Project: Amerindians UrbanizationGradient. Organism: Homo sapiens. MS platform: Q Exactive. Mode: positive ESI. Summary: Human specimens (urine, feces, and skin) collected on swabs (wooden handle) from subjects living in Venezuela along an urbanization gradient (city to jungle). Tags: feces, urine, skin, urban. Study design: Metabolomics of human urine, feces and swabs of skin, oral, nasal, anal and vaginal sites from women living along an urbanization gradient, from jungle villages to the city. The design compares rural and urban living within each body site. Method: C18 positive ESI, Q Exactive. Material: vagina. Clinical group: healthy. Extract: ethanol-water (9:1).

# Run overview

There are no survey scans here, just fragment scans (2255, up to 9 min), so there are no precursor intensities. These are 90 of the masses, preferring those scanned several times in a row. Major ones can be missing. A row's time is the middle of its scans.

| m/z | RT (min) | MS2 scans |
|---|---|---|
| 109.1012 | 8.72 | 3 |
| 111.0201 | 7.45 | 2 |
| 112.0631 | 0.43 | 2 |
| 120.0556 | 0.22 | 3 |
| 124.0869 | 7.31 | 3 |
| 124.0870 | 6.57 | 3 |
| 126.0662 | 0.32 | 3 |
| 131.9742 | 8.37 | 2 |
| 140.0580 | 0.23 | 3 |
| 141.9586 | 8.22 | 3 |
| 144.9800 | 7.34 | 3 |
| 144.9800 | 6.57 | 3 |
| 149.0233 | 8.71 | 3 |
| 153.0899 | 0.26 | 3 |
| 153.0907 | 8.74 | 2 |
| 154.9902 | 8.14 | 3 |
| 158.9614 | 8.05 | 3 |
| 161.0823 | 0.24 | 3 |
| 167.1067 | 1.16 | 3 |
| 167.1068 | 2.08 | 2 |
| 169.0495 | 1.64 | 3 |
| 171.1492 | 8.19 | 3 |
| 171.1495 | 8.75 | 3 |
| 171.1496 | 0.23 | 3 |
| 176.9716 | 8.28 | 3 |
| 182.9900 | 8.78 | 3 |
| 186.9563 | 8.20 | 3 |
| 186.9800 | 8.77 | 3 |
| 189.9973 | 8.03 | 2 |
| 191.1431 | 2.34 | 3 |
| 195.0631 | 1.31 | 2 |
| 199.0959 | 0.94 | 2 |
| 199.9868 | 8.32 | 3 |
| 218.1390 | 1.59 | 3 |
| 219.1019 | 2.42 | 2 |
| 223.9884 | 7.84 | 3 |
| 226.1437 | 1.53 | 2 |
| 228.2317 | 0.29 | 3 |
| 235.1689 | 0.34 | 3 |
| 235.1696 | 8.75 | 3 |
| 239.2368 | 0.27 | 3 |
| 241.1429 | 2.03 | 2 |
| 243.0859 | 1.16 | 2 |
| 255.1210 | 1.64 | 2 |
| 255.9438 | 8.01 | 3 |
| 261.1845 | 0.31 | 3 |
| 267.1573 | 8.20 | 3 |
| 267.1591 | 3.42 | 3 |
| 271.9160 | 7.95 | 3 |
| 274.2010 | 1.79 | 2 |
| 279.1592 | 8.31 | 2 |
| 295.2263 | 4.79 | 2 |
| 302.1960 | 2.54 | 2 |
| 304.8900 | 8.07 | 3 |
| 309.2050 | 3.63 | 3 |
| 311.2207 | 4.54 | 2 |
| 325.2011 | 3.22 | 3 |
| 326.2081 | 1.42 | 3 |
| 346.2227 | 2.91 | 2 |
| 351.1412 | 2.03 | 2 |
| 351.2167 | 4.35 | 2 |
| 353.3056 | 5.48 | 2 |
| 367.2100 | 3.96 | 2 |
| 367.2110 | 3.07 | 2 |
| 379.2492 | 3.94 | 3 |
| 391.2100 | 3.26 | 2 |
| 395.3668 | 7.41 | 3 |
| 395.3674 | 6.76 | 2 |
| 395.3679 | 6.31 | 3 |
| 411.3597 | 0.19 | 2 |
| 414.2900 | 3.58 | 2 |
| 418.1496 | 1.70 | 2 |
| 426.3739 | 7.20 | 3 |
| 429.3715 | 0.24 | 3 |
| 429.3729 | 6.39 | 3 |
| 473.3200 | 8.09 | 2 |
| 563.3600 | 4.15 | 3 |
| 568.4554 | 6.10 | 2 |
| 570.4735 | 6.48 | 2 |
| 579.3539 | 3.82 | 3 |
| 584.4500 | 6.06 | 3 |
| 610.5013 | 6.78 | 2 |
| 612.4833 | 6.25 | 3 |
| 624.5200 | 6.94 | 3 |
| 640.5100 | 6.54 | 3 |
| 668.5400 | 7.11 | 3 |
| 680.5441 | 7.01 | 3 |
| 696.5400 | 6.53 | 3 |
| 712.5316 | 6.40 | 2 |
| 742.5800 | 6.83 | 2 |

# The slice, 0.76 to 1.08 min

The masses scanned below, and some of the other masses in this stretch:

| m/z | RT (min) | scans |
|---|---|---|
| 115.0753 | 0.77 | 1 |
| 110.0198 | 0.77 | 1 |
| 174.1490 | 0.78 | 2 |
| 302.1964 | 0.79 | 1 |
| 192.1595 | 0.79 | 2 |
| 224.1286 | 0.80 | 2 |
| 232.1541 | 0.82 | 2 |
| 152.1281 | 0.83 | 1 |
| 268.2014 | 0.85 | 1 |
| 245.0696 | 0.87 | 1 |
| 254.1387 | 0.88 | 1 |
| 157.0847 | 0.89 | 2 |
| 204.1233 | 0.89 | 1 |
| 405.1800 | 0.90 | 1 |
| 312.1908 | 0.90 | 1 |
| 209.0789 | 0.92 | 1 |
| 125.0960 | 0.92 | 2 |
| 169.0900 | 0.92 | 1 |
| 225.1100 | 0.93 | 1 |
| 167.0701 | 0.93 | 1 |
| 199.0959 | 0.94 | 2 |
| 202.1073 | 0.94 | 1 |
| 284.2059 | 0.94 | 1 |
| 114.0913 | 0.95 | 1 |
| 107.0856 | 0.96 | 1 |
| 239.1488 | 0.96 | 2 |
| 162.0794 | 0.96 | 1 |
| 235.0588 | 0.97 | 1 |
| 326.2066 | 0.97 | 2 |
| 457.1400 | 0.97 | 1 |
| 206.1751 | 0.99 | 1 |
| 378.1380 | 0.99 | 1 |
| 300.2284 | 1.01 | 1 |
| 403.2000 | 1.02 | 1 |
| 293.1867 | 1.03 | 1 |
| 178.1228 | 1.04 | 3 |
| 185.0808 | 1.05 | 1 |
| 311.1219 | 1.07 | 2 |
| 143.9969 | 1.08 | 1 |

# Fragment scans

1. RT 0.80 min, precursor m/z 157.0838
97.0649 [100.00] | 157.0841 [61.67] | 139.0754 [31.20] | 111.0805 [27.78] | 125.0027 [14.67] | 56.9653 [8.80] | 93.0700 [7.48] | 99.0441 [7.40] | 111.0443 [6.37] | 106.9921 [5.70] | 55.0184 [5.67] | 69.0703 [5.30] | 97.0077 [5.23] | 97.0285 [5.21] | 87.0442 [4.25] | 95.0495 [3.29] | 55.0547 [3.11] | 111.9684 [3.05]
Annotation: Best ion formula, uncertain: C6H14NaO3+. This scan alone may not settle the call.
Peak assignments: m/z 157.0841 precursor; m/z 97.0649 C6H9O+; m/z 87.0442 C4H7O2+; m/z 69.0703 C5H9+; m/z 55.0184 C3H3O+

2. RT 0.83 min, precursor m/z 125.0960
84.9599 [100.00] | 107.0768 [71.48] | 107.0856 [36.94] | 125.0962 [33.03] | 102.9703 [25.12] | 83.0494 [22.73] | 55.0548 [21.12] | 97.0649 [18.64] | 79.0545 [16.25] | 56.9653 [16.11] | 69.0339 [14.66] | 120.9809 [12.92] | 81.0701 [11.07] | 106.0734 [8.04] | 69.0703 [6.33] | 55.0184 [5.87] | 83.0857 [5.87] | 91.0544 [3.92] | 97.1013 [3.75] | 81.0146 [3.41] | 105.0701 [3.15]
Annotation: C8H13O+; most likely C8H12O as [M+H]+. No structure assigned. Some main peaks are unassigned, so the spectrum may be mixed.

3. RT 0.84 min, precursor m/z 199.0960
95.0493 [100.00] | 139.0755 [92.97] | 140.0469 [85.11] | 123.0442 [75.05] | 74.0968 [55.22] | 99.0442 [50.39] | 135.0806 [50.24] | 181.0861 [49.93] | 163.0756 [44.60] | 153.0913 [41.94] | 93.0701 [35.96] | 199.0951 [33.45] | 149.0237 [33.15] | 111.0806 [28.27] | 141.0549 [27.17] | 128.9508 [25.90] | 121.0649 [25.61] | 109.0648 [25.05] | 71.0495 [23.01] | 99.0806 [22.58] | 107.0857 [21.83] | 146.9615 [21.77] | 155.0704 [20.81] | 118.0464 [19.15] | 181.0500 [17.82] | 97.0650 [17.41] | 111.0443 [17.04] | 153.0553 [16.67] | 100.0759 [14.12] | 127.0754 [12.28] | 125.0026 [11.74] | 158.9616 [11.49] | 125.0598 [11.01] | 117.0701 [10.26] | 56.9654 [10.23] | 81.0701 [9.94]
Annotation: C10H15O4+; most likely C10H14O4 as [M+H]+. No structure assigned. This scan alone may not settle the call.
Peak assignments: m/z 199.0951 precursor; m/z 181.0861 C10H13O3+; m/z 163.0756 C10H11O2+; m/z 155.0704 C8H11O3+; m/z 153.0913 C9H13O2+; m/z 153.0553 C8H9O3+; m/z 141.0549 C7H9O3+; m/z 140.0469 C7H8O3+•; m/z 139.0755 C8H11O2+; m/z 135.0806 C9H11O+; m/z 127.0754 C7H11O2+; m/z 125.0598 C7H9O2+; m/z 123.0442 C7H7O2+; m/z 121.0649 C8H9O+; m/z 117.0701 C9H9+; m/z 111.0806 C7H11O+; m/z 111.0443 C6H7O2+; m/z 109.0648 C7H9O+; m/z 107.0857 C8H11+; m/z 99.0806 C6H11O+; m/z 99.0442 C5H7O2+; m/z 97.0650 C6H9O+; m/z 95.0493 C6H7O+; m/z 93.0701 C7H9+; m/z 81.0701 C6H9+; m/z 71.0495 C4H7O+

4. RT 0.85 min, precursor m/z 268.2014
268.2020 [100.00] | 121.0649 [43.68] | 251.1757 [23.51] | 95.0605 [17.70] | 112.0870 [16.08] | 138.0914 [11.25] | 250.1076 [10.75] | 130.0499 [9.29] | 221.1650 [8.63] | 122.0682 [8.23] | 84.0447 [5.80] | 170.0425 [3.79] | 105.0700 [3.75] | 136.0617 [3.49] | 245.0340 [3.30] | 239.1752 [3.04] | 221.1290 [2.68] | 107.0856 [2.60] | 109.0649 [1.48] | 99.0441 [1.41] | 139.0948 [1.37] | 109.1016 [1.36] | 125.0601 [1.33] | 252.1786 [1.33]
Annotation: C14H26N3O2+; most likely C14H25N3O2 as [M+H]+. No structure assigned. This scan alone may not settle the call.
Peak assignments: m/z 268.2020 precursor; m/z 251.1757 C14H23N2O2+; m/z 239.1752 C13H23N2O2+; m/z 221.1650 C13H21N2O+; m/z 138.0914 C8H12NO+; m/z 121.0649 C8H9O+; m/z 112.0870 C5H10N3+; m/z 107.0856 C8H11+; m/z 105.0700 C8H9+; m/z 95.0605 C5H7N2+; m/z 84.0447 C4H6NO+

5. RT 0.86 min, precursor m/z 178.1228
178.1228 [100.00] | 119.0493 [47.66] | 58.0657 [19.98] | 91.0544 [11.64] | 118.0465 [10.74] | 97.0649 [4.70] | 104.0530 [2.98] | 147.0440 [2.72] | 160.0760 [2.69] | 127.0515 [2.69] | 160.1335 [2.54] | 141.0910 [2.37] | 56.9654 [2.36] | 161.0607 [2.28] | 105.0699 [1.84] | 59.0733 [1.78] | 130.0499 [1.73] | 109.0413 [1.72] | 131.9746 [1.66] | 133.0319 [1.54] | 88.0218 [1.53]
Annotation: C11H16NO+; most likely C11H15NO as [M+H]+. No structure assigned. This scan alone may not settle the call.
Peak assignments: m/z 178.1228 precursor; m/z 119.0493 C8H7O+; m/z 97.0649 C6H9O+; m/z 91.0544 C7H7+; m/z 58.0657 C3H8N+

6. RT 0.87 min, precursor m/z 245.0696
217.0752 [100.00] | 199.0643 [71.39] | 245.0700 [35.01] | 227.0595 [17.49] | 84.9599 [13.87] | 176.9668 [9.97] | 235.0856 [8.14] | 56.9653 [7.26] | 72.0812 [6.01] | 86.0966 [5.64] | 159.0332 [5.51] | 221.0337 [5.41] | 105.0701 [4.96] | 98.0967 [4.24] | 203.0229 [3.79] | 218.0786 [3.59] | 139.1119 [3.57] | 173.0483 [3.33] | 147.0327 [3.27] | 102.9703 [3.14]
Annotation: Likely metal adduct ion.

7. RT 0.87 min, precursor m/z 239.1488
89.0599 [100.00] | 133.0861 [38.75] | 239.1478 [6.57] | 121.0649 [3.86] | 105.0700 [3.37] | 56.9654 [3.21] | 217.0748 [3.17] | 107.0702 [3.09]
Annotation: [M+H]+ of C10H22O6, probably pentaethylene glycol, OCCOCCOCCOCCOCCO.
Peak assignments: m/z 239.1478 precursor; m/z 89.0599 C4H9O2+ from *CCOCCO
Candidates for C10H22O6 [M+H]+, with the chance of each: pentaethylene glycol, OCCOCCOCCOCCOCCO 0.87; something else 0.13

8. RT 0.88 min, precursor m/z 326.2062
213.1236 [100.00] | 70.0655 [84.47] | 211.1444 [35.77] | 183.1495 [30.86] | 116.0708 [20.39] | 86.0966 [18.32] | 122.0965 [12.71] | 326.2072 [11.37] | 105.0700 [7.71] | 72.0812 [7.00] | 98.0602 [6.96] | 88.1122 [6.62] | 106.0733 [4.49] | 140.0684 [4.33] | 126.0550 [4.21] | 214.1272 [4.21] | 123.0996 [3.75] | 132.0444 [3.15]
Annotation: Tentatively Ile-Pro-Pro, CCC(C)C(N)C(=O)N1CCCC1C(=O)N1CCCC1C(=O)O or a related isomer (C16H27N3O4, [M+H]+). Likely class: Polypeptides.
Peak assignments: m/z 326.2072 precursor; m/z 213.1236 C10H17N2O3+; m/z 211.1444 C11H19N2O2+; m/z 183.1495 C10H19N2O+; m/z 126.0550 C6H8NO2+; m/z 122.0965 C8H12N+; m/z 116.0708 C5H10NO2+; m/z 105.0700 C8H9+; m/z 98.0602 C5H8NO+; m/z 88.1122 C5H14N+; m/z 86.0966 C5H12N+; m/z 72.0812 C4H10N+; m/z 70.0655 C4H8N+

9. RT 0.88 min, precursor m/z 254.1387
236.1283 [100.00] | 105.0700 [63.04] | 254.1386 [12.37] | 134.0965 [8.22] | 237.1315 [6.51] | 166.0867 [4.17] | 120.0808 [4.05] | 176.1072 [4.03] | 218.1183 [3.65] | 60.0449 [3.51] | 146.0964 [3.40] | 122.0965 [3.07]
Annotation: Level 3: related to the [M+H]+ ion of a known compound, OCC(O)C(O)C(O)CNCCc1ccccc1, with -H2 (-2.0157 Da). Ion C13H20NO4+, neutral C13H19NO4. Suggests two fewer hydrogens (one more ring or double bond). The formula is firmer than the structure.
Peak assignments: m/z 254.1386 precursor; m/z 236.1283 C13H18NO3+; m/z 218.1183 C13H16NO2+; m/z 146.0964 C10H12N+; m/z 134.0965 C9H12N+; m/z 122.0965 C8H12N+; m/z 120.0808 C8H10N+; m/z 105.0700 C8H9+

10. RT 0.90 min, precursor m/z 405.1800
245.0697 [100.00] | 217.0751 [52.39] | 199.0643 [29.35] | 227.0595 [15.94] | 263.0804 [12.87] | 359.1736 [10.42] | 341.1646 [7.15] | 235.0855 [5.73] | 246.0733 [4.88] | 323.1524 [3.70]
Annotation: Mass differences fit CH2O2 to 359.1736. Candidate ion formulas, none certain: C16H29N4O6S+ 0.27. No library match.

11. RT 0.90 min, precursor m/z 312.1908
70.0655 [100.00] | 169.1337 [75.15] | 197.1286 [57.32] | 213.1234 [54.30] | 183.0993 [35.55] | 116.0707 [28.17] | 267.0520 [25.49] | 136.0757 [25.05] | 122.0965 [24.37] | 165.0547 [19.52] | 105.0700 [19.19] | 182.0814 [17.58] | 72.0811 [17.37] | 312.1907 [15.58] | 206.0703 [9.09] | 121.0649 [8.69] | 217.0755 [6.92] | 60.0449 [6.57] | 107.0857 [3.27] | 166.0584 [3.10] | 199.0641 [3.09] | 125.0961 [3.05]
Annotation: Formula C15H25N3O4, ion [M+H]+. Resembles Val-pro-pro (CC(C)C(N)C(=O)N1CCCC1C(=O)N1CCCC1C(=O)O) but not peak for peak; possibly an isomer. (Organic Polymers / Polypeptides).
Peak assignments: m/z 312.1907 precursor; m/z 213.1234 C10H17N2O3+; m/z 197.1286 C10H17N2O2+; m/z 169.1337 C9H17N2O+; m/z 116.0707 C5H10NO2+; m/z 72.0811 C4H10N+; m/z 70.0655 C4H8N+

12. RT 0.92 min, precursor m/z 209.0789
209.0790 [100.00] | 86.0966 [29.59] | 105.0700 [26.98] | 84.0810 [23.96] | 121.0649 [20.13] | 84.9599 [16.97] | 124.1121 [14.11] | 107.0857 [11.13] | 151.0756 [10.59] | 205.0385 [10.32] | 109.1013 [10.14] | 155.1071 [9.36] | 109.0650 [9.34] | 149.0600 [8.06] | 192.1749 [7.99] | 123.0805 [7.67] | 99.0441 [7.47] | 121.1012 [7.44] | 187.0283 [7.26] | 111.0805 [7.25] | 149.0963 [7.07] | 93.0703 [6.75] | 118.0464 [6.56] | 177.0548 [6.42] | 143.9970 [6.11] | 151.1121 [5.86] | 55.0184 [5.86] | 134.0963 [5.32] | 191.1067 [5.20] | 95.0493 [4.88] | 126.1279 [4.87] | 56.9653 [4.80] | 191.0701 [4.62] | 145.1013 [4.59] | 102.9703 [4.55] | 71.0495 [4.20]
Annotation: By mass alone: 109.1013 C8H13+, 109.0650 C7H9O+, 107.0857 C8H11+, 95.0493 C6H7O+, 93.0703 C7H9+, 71.0495 C4H7O+, 55.0184 C3H3O+. No confident formula. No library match.

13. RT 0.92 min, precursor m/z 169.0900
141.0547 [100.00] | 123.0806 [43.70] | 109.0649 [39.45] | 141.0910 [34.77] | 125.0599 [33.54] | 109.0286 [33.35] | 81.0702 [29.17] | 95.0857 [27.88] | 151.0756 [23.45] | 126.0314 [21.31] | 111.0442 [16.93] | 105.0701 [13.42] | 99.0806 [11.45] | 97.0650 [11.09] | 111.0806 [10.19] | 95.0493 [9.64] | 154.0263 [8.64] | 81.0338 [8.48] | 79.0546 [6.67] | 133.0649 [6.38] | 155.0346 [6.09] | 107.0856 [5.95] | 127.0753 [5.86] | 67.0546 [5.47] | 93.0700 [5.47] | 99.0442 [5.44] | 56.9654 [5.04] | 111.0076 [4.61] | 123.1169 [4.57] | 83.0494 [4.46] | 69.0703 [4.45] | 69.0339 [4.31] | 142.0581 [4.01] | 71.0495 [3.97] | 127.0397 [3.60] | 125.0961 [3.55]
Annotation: No confident formula. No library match.

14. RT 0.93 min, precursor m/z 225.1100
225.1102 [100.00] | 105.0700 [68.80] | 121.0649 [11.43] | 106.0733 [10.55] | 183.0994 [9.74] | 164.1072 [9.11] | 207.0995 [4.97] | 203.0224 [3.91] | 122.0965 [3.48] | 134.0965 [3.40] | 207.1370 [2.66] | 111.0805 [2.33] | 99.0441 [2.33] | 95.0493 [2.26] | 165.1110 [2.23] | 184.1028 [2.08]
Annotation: Best ion formula, uncertain: C10H18NaO4+. This scan alone may not settle the call.
Peak assignments: m/z 225.1102 precursor; m/z 207.0995 C10H16NaO3+; m/z 183.0994 C8H16NaO3+; m/z 121.0649 C8H9O+; m/z 105.0700 C8H9+

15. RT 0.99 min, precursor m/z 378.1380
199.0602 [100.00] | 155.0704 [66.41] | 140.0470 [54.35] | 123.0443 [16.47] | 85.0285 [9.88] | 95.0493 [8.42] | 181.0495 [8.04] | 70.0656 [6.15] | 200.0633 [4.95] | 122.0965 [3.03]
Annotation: Ion formula C15H24NO10+; adduct and structure open.
Peak assignments: m/z 199.0602 C9H11O5+; m/z 181.0495 C9H9O4+; m/z 155.0704 C8H11O3+; m/z 140.0470 C7H8O3+•; m/z 123.0443 C7H7O2+; m/z 95.0493 C6H7O+; m/z 85.0285 C4H5O2+

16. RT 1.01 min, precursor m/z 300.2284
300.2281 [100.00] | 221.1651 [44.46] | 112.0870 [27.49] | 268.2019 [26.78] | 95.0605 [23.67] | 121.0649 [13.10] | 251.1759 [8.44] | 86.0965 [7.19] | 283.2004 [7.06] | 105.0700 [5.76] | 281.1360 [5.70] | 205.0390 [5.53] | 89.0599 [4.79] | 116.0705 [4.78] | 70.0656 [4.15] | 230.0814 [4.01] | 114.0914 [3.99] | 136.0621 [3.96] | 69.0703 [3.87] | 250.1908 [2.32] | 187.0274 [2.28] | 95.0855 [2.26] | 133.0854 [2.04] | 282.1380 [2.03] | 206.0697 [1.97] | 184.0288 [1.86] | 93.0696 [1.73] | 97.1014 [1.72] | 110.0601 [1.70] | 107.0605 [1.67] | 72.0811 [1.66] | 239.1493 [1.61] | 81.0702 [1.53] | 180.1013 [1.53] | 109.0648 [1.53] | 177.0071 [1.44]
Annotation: Best ion formula, uncertain: C15H30N3O3+.
Peak assignments: m/z 300.2281 precursor; m/z 283.2004 C15H27N2O3+; m/z 268.2019 C14H26N3O2+; m/z 251.1759 C14H23N2O2+; m/z 250.1908 C14H24N3O+; m/z 221.1651 C13H21N2O+; m/z 121.0649 C8H9O+; m/z 116.0705 C5H10NO2+; m/z 112.0870 C5H10N3+; m/z 105.0700 C8H9+; m/z 95.0855 C7H11+; m/z 95.0605 C5H7N2+; m/z 86.0965 C5H12N+; m/z 70.0656 C4H8N+; m/z 69.0703 C5H9+

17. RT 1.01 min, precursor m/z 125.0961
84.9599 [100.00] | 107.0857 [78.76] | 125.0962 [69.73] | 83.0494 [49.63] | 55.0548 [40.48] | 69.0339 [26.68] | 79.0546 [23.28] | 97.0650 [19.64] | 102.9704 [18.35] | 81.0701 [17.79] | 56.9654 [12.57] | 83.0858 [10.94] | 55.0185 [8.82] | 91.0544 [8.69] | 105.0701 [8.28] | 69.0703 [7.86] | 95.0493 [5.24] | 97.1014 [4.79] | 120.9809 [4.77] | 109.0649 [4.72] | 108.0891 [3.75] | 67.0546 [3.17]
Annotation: Best ion formula, uncertain: C8H13O+. Possibly formed in the source.
Peak assignments: m/z 109.0649 C7H9O+; m/z 107.0857 C8H11+; m/z 97.1014 C7H13+; m/z 97.0650 C6H9O+; m/z 95.0493 C6H7O+; m/z 91.0544 C7H7+; m/z 83.0858 C6H11+; m/z 83.0494 C5H7O+; m/z 81.0701 C6H9+; m/z 79.0546 C6H7+; m/z 69.0703 C5H9+; m/z 69.0339 C4H5O+; m/z 55.0548 C4H7+; m/z 55.0185 C3H3O+

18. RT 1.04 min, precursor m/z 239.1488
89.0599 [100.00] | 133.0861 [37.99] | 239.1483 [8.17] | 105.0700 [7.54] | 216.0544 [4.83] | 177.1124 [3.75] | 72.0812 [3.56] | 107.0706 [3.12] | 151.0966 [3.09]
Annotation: [M+H]+ of C10H22O6, probably pentaethylene glycol, OCCOCCOCCOCCOCCO. Likely class: Organooxygen compounds.
Peak assignments: m/z 239.1483 precursor; m/z 105.0700 C8H9+; m/z 89.0599 C4H9O2+ from *CCOCCO
Candidates for C10H22O6 [M+H]+, with the chance of each: pentaethylene glycol, OCCOCCOCCOCCOCCO 0.82; something else 0.18

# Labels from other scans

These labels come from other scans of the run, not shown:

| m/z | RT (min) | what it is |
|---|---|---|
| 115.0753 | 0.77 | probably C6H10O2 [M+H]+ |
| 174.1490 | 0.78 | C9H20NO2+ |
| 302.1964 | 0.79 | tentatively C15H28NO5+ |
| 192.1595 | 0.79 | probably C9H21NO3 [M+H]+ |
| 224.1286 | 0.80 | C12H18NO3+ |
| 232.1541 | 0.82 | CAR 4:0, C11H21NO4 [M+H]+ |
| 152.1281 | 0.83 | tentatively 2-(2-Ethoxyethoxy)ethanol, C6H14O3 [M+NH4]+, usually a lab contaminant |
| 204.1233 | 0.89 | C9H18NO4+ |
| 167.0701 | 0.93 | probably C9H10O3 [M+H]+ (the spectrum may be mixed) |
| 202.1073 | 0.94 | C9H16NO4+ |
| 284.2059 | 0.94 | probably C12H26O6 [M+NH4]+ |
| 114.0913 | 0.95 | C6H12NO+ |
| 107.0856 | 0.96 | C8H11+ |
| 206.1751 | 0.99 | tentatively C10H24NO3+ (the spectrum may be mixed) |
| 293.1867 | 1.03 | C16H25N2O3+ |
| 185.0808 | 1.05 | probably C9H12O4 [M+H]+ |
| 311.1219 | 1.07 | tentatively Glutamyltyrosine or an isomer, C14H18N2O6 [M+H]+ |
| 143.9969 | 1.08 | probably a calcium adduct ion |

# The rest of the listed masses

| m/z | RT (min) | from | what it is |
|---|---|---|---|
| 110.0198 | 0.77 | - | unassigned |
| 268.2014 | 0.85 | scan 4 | probably C14H25N3O2 [M+H]+ |
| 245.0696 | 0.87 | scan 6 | probably a metal adduct ion |
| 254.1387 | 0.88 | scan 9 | probably C13H19NO4 [M+H]+ |
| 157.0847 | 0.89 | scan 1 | tentatively C6H14NaO3+ |
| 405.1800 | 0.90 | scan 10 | unassigned |
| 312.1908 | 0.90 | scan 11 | tentatively Val-pro-pro or an isomer, C15H25N3O4 [M+H]+ |
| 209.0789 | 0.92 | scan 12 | unassigned |
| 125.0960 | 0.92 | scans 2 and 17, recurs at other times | probably C8H12O [M+H]+ (the spectrum may be mixed) (perhaps background, or a peak's tail) |
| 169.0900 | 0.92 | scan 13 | unassigned |
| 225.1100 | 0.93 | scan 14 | tentatively C10H18NaO4+ |
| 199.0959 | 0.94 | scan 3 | probably C10H14O4 [M+H]+ |
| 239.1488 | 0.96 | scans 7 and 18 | likely pentaethylene glycol, C10H22O6 [M+H]+, usually a lab contaminant |
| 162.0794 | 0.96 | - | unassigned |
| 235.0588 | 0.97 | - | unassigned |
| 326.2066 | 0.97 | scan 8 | tentatively Ile-Pro-Pro or an isomer, C16H27N3O4 [M+H]+ |
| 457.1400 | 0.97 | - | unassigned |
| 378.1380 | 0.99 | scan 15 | C15H24NO10+ |
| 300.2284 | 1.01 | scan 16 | tentatively C15H30N3O3+ |
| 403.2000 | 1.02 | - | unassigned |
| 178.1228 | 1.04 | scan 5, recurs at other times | probably C11H15NO [M+H]+ (perhaps background, or a peak's tail) |